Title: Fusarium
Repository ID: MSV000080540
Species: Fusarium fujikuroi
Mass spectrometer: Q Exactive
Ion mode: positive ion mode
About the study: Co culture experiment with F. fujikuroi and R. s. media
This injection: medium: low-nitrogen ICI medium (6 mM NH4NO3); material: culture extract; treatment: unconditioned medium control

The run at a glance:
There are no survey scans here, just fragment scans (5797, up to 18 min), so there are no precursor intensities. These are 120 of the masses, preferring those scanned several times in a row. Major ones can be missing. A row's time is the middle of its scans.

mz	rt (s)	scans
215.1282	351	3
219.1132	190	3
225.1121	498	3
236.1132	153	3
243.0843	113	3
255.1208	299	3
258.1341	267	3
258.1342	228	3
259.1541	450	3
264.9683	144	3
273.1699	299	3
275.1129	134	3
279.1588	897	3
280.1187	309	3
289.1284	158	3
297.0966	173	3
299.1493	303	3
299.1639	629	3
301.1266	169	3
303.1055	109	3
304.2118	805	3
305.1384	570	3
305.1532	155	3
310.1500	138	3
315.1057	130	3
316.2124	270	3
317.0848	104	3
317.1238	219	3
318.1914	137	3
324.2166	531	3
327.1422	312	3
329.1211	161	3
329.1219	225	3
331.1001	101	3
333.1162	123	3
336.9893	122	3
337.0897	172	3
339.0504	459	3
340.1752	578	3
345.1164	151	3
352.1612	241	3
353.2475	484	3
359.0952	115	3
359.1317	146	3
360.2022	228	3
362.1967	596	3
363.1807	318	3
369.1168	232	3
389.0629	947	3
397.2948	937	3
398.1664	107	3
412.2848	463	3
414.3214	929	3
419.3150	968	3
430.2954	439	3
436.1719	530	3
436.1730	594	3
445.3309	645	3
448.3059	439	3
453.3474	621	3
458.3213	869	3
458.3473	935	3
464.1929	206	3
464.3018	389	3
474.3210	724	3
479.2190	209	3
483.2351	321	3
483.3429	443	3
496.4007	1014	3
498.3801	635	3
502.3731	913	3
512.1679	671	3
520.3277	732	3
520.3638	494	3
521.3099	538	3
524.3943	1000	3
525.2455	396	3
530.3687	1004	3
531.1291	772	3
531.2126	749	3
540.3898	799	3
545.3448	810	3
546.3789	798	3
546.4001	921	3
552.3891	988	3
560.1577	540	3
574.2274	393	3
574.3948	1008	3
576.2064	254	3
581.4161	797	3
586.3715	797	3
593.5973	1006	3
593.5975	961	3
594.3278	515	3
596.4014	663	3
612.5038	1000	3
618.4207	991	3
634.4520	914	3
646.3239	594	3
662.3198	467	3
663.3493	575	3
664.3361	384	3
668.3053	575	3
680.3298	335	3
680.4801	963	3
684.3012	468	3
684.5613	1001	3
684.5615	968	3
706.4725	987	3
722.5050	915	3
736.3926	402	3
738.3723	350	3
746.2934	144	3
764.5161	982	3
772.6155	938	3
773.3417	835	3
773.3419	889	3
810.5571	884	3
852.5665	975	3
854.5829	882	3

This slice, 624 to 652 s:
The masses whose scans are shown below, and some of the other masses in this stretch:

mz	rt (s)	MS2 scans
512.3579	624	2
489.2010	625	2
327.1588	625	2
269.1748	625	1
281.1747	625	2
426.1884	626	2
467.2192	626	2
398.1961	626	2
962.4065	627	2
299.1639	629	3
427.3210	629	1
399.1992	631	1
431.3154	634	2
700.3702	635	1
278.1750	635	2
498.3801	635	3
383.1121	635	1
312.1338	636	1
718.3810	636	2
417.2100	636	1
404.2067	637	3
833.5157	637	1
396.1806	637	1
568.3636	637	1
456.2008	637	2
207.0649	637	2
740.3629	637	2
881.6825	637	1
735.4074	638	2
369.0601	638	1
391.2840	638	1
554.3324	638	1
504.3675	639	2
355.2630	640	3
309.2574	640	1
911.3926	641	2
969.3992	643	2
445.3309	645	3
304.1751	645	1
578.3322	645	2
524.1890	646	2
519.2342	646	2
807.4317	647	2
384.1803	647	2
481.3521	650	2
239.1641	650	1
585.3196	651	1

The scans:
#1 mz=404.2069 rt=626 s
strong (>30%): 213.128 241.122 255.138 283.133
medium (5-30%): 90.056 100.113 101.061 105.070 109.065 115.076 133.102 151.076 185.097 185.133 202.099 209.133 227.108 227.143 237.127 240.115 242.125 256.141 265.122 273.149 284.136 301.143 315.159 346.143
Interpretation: C22H30NO6+; most likely C22H29NO6 as [M+H]+. No structure assigned. Estimated probability 0.87.
Peaks:
315.159 C19H23O4+
301.143 C18H21O4+
283.133 C18H19O3+
273.149 C17H21O3+
255.138 C17H19O2+
241.122 C16H17O2+
237.127 C17H17O+
227.143 C16H19O+
227.108 C15H15O2+
213.128 C15H17O+
209.133 C16H17+
185.133 C14H17+
185.097 C13H13O+
151.076 C9H11O2+
133.102 C10H13+
115.076 C6H11O2+
109.065 C7H9O+
105.070 C8H9+
101.061 C5H9O2+
100.113 C6H14N+
90.056 C3H8NO2+

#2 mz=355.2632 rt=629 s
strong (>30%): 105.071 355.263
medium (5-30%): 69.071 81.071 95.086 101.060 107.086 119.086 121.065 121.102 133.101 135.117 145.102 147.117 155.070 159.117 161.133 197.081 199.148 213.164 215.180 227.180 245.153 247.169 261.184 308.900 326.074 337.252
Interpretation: Ion formula C24H35O2+; adduct and structure open. Possibly formed in the source. Estimated probability 1.00.
Peaks:
355.263 C24H35O2+ (precursor)
337.252 C24H33O+
261.184 C17H25O2+
247.169 C16H23O2+
245.153 C16H21O2+
227.180 C17H23+
215.180 C16H23+
213.164 C16H21+
199.148 C15H19+
161.133 C12H17+
159.117 C12H15+
147.117 C11H15+
145.102 C11H13+
135.117 C10H15+
133.101 C10H13+
121.102 C9H13+
121.065 C8H9O+
119.086 C9H11+
107.086 C8H11+
105.071 C8H9+
101.060 C5H9O2+
95.086 C7H11+
81.071 C6H9+
69.071 C5H9+

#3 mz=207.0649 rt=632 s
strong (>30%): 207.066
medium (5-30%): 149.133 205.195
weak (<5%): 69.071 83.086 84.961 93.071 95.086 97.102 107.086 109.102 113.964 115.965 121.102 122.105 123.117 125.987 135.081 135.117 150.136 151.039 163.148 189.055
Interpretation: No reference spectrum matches. No confident formula. Neutral losses: H2O to 189.055. By mass alone: 107.086 C8H11+, 95.086 C7H11+, 93.071 C7H9+, 83.086 C6H11+, 69.071 C5H9+.

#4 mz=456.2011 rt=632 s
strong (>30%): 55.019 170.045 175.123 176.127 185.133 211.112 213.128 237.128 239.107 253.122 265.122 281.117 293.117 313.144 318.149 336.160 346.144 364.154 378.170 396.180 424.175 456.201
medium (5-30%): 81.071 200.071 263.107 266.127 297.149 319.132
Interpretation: Tentative composition C25H30NO7+. This ion alone may not settle the call. Estimated probability 0.84.
Peaks:
456.201 C25H30NO7+ (precursor)
424.175 C24H26NO6+
396.180 C23H26NO5+
378.170 C23H24NO4+
364.154 C22H22NO4+
346.144 C22H20NO3+
336.160 C21H22NO3+
319.132 C21H19O3+
318.149 C21H20NO2+
313.144 C19H21O4+
297.149 C19H21O3+
293.117 C19H17O3+
281.117 C18H17O3+
265.122 C18H17O2+
263.107 C18H15O2+
253.122 C17H17O2+
239.107 C16H15O2+
237.128 C17H17O+
213.128 C15H17O+
211.112 C15H15O+
200.071 C12H10NO2+
185.133 C14H17+
170.045 C7H8NO4+
81.071 C6H9+

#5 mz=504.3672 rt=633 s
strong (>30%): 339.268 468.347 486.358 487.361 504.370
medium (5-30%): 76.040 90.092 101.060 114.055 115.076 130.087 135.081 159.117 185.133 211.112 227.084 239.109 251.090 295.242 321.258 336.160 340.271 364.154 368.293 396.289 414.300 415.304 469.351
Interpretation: Ion formula C30H50NO5+; adduct and structure open. Estimated probability 1.00. Class: Steroids and steroid derivatives.
Peaks:
504.370 C30H50NO5+ (precursor)
486.358 C30H48NO4+
468.347 C30H46NO3+
414.300 C26H40NO3+
396.289 C23H40O5+•
339.268 C24H35O+
295.242 C22H31+
239.109 C16H15O2+
211.112 C15H15O+
185.133 C14H17+
159.117 C12H15+
135.081 C9H11O+
130.087 C6H12NO2+
115.076 C6H11O2+
114.055 C5H8NO2+
101.060 C5H9O2+
90.092 C4H12NO+
76.040 C2H6NO2+

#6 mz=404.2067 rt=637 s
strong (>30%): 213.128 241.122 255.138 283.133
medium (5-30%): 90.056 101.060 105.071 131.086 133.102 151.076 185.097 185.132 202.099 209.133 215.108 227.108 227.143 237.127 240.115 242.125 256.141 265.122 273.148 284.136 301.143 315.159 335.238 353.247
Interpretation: C22H30NO6+; most likely C22H29NO6 as [M+H]+. No structure assigned. Estimated probability 0.87.
Peaks:
315.159 C19H23O4+
301.143 C18H21O4+
283.133 C18H19O3+
273.148 C17H21O3+
255.138 C17H19O2+
241.122 C16H17O2+
237.127 C17H17O+
227.143 C16H19O+
227.108 C15H15O2+
215.108 C14H15O2+
213.128 C15H17O+
209.133 C16H17+
185.132 C14H17+
185.097 C13H13O+
151.076 C9H11O2+
133.102 C10H13+
131.086 C10H11+
105.071 C8H9+
101.060 C5H9O2+
90.056 C3H8NO2+

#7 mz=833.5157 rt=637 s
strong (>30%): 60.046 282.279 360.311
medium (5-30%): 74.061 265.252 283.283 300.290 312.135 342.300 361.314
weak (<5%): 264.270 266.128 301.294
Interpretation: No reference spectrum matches. No confident formula. By mass alone: 74.061 C3H8NO+, 60.046 C2H6NO+.

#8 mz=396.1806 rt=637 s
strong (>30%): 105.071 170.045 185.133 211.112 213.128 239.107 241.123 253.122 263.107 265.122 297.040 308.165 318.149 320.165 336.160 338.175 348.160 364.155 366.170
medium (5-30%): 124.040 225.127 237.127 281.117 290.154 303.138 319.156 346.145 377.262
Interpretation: Ion formula C23H26NO5+; adduct and structure open. Estimated probability 0.97.
Peaks:
366.170 C22H24NO4+
364.155 C22H22NO4+
348.160 C22H22NO3+
346.145 C22H20NO3+
338.175 C21H24NO3+
336.160 C21H22NO3+
320.165 C21H22NO2+
318.149 C21H20NO2+
308.165 C20H22NO2+
303.138 C21H19O2+
290.154 C20H20NO+
281.117 C18H17O3+
265.122 C18H17O2+
263.107 C18H15O2+
253.122 C17H17O2+
241.123 C16H17O2+
239.107 C16H15O2+
237.127 C17H17O+
225.127 C16H17O+
213.128 C15H17O+
211.112 C15H15O+
185.133 C14H17+
170.045 C7H8NO4+
124.040 C6H6NO2+
105.071 C8H9+

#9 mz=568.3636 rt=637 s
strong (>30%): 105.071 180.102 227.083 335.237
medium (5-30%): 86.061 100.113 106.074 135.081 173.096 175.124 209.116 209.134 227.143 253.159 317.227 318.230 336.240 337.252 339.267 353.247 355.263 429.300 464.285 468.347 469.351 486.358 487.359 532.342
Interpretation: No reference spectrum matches. No confident formula. By mass alone: 105.071 C8H9+, 100.113 C6H14N+, 86.061 C4H8NO+.

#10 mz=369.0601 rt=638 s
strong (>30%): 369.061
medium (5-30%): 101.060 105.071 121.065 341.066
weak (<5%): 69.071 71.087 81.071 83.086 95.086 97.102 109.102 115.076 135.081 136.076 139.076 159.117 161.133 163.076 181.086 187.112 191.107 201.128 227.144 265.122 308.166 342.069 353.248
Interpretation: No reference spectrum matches. No confident formula. Neutral losses: CO to 341.066. By mass alone: 161.133 C12H17+, 159.117 C12H15+, 135.081 C9H11O+, 109.102 C8H13+, 105.071 C8H9+, 101.060 C5H9O2+, 97.102 C7H13+, 95.086 C7H11+, 83.086 C6H11+, 81.071 C6H9+, 71.087 C5H11+, 69.071 C5H9+.

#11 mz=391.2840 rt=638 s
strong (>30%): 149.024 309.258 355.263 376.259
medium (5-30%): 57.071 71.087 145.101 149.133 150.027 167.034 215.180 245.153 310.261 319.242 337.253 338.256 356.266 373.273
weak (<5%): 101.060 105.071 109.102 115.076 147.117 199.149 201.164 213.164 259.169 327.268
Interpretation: Likely 12-Ketolithocholic acid, CC(CCC(=O)O)C1CCC2C3CCC4CC(O)CCC4(C)C3CC(=O)C12C or a close isomer (C24H38O4, [M+H]+). Estimated probability 0.73. Class: Steroids and steroid derivatives.
Peaks:
373.273 C24H37O3+
355.263 C24H35O2+
337.253 C24H33O+
327.268 C23H35O+
319.242 C24H31+
309.258 C23H33+
245.153 C16H21O2+
215.180 C16H23+
213.164 C16H21+
201.164 C15H21+
199.149 C15H19+
167.034 C8H7O4+
149.133 C11H17+
149.024 C8H5O3+
147.117 C11H15+
145.101 C11H13+
71.087 C5H11+
57.071 C4H9+
Chance of each structure for C24H38O4 [M+H]+:
12-Ketolithocholic acid, CC(CCC(=O)O)C1CCC2C3CCC4CC(O)CCC4(C)C3CC(=O)C12C (0.14)
3beta-Hydroxy-11-oxo-5beta-cholan-24-oic Acid, CC(CCC(=O)O)C1CCC2C3CCC4CC(O)CCC4(C)C3C(=O)CC12C (0.12)
3alpha,7beta-Dihydroxy-5beta-chol-22-en-24-oic Acid, CC(C=CC(=O)O)C1CCC2C3C(O)CC4CC(O)CCC4(C)C3CCC12C (0.06)
7beta-Hydroxy-12-oxo-5beta-cholan-24-oic Acid, CC(CCC(=O)O)C1CCC2C3C(O)CC4CCCCC4(C)C3CC(=O)C12C (0.05)
something else (0.63)

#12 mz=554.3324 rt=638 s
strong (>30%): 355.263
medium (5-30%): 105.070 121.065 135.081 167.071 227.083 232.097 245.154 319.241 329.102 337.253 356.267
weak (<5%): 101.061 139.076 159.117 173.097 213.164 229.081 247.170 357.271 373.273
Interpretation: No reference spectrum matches. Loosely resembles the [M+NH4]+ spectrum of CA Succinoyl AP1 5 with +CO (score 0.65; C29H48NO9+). No confident formula. By mass alone: 135.081 C9H11O+, 105.070 C8H9+.

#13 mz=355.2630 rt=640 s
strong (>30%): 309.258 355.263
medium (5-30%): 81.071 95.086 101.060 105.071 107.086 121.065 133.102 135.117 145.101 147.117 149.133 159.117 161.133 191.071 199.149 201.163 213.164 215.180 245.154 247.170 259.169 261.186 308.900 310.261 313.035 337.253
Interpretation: Ion formula C24H35O2+; adduct and structure open. Estimated probability 1.00. Class: Steroids and steroid derivatives.
Peaks:
355.263 C24H35O2+ (precursor)
337.253 C24H33O+
309.258 C23H33+
261.186 C17H25O2+
259.169 C17H23O2+
247.170 C16H23O2+
245.154 C16H21O2+
215.180 C16H23+
213.164 C16H21+
201.163 C15H21+
199.149 C15H19+
161.133 C12H17+
159.117 C12H15+
149.133 C11H17+
147.117 C11H15+
145.101 C11H13+
135.117 C10H15+
133.102 C10H13+
121.065 C8H9O+
107.086 C8H11+
105.071 C8H9+
101.060 C5H9O2+
95.086 C7H11+
81.071 C6H9+

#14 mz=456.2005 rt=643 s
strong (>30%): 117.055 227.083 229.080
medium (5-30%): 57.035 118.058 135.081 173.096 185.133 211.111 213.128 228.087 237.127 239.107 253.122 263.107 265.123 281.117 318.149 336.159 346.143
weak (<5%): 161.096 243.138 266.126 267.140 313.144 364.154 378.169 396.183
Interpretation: C25H30NO7+; most likely C25H29NO7 as [M+H]+. No structure assigned. This scan alone may not settle the call. Estimated probability 0.74.
Peaks:
396.183 C23H26NO5+
346.143 C22H20NO3+
336.159 C21H22NO3+
318.149 C21H20NO2+
313.144 C19H21O4+
281.117 C18H17O3+
265.123 C18H17O2+
263.107 C18H15O2+
253.122 C17H17O2+
243.138 C16H19O2+
239.107 C16H15O2+
237.127 C17H17O+
213.128 C15H17O+
211.111 C15H15O+
185.133 C14H17+
173.096 C12H13O+
161.096 C11H13O+
135.081 C9H11O+
117.055 C5H9O3+
57.035 C3H5O+

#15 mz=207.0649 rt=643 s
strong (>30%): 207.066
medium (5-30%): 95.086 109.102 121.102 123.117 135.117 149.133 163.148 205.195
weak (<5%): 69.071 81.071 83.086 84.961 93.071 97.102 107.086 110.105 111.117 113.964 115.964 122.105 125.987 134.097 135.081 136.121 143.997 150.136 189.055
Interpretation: Tentative composition C11H11O4+. The call may need more than this one scan.

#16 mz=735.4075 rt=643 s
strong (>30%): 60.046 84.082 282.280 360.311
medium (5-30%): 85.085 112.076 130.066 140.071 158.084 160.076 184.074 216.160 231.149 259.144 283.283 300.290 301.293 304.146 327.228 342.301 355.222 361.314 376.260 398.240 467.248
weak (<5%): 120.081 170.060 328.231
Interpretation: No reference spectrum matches. No confident formula. By mass alone: 130.066 C9H8N+, 84.082 C5H10N+, 60.046 C2H6NO+. Possible markers: 84.082 (lysine or pipecolate immonium).

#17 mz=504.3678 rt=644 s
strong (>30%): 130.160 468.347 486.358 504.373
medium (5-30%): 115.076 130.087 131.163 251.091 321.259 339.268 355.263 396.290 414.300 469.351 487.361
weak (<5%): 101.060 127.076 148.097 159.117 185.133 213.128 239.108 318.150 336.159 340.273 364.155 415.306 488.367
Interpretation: Ion formula C30H50NO5+; adduct and structure open. Estimated probability 1.00.
Peaks:
504.373 C30H50NO5+ (precursor)
486.358 C30H48NO4+
468.347 C30H46NO3+
414.300 C26H40NO3+
355.263 C24H35O2+
339.268 C24H35O+
251.091 C13H15O5+
213.128 C15H17O+
185.133 C14H17+
159.117 C12H15+
130.160 C8H20N+
130.087 C6H12NO2+
115.076 C6H11O2+
101.060 C5H9O2+

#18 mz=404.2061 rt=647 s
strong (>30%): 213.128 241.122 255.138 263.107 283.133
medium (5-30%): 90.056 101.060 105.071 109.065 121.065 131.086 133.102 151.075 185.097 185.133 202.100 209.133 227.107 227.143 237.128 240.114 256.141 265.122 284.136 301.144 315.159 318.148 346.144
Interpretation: C22H30NO6+; most likely C22H29NO6 as [M+H]+. No structure assigned. Estimated probability 0.86.
Peaks:
315.159 C19H23O4+
301.144 C18H21O4+
283.133 C18H19O3+
255.138 C17H19O2+
241.122 C16H17O2+
237.128 C17H17O+
227.143 C16H19O+
227.107 C15H15O2+
213.128 C15H17O+
209.133 C16H17+
185.133 C14H17+
185.097 C13H13O+
151.075 C9H11O2+
133.102 C10H13+
131.086 C10H11+
121.065 C8H9O+
109.065 C7H9O+
105.071 C8H9+
101.060 C5H9O2+
90.056 C3H8NO2+

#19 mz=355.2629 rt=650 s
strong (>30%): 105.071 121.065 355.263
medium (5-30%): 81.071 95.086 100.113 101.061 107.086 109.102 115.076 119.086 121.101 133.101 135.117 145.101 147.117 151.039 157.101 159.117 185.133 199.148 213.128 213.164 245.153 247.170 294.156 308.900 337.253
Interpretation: Ion formula C24H35O2+; adduct and structure open. Estimated probability 1.00. Class: Steroids and steroid derivatives. Possibly formed in the source.
Peaks:
355.263 C24H35O2+ (precursor)
337.253 C24H33O+
247.170 C16H23O2+
213.164 C16H21+
213.128 C15H17O+
199.148 C15H19+
185.133 C14H17+
159.117 C12H15+
157.101 C12H13+
147.117 C11H15+
145.101 C11H13+
135.117 C10H15+
133.101 C10H13+
121.101 C9H13+
121.065 C8H9O+
119.086 C9H11+
115.076 C6H11O2+
109.102 C8H13+
107.086 C8H11+
105.071 C8H9+
101.061 C5H9O2+
95.086 C7H11+
81.071 C6H9+

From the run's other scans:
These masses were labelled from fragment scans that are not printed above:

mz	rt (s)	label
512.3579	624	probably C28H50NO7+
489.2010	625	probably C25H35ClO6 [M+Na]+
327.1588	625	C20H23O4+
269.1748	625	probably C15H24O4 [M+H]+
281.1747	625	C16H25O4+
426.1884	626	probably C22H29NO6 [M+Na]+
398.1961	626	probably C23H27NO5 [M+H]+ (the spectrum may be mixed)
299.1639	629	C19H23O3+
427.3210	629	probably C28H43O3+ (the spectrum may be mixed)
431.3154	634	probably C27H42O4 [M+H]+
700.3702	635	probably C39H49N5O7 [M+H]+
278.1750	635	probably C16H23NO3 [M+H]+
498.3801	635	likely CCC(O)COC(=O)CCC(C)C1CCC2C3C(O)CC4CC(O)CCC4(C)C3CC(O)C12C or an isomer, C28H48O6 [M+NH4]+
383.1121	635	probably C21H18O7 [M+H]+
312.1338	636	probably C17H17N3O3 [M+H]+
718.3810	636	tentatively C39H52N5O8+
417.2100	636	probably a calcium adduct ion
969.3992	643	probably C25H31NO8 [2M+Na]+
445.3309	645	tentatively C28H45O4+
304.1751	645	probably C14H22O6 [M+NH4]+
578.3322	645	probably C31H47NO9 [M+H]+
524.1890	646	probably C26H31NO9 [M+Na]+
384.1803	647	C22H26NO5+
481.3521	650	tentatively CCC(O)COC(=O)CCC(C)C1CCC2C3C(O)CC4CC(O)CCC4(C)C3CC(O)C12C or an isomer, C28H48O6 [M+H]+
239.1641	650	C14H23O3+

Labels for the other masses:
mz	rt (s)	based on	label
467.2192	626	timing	probably [M+H]+ of the molecule that gives 489.2010 (C25H35ClO6)
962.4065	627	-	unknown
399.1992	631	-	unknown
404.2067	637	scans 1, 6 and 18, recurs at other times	probably C22H29NO6 [M+H]+ (perhaps background, or a peak's tail)
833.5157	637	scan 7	unknown
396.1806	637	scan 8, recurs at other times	C23H26NO5+ (perhaps background, or a peak's tail)
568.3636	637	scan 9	unknown
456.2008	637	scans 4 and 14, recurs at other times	probably C25H29NO7 [M+H]+ (perhaps background, or a peak's tail)
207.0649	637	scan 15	tentatively C11H11O4+
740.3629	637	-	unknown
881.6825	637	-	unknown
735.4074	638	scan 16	unknown
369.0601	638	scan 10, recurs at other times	unknown (perhaps background, or a peak's tail)
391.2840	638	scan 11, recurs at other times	likely 12-Ketolithocholic acid or an isomer, C24H38O4 [M+H]+ (perhaps background, or a peak's tail)
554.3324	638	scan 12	unknown
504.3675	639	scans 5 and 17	C30H50NO5+
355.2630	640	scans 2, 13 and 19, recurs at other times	C24H35O2+ (perhaps background, or a peak's tail)
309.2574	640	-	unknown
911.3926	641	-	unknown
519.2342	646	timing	probably [M+NH4]+ of the molecule that gives 524.1890 (C26H31NO9)
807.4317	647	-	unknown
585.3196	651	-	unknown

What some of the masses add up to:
- At 625 s, 2 masses probably come from one molecule, C25H35ClO6: 489.2010 [M+Na]+ and 467.2192 [M+H]+.
- At 646 s, 2 masses probably come from one molecule, C26H31NO9: 524.1890 [M+Na]+ and 519.2342 [M+NH4]+.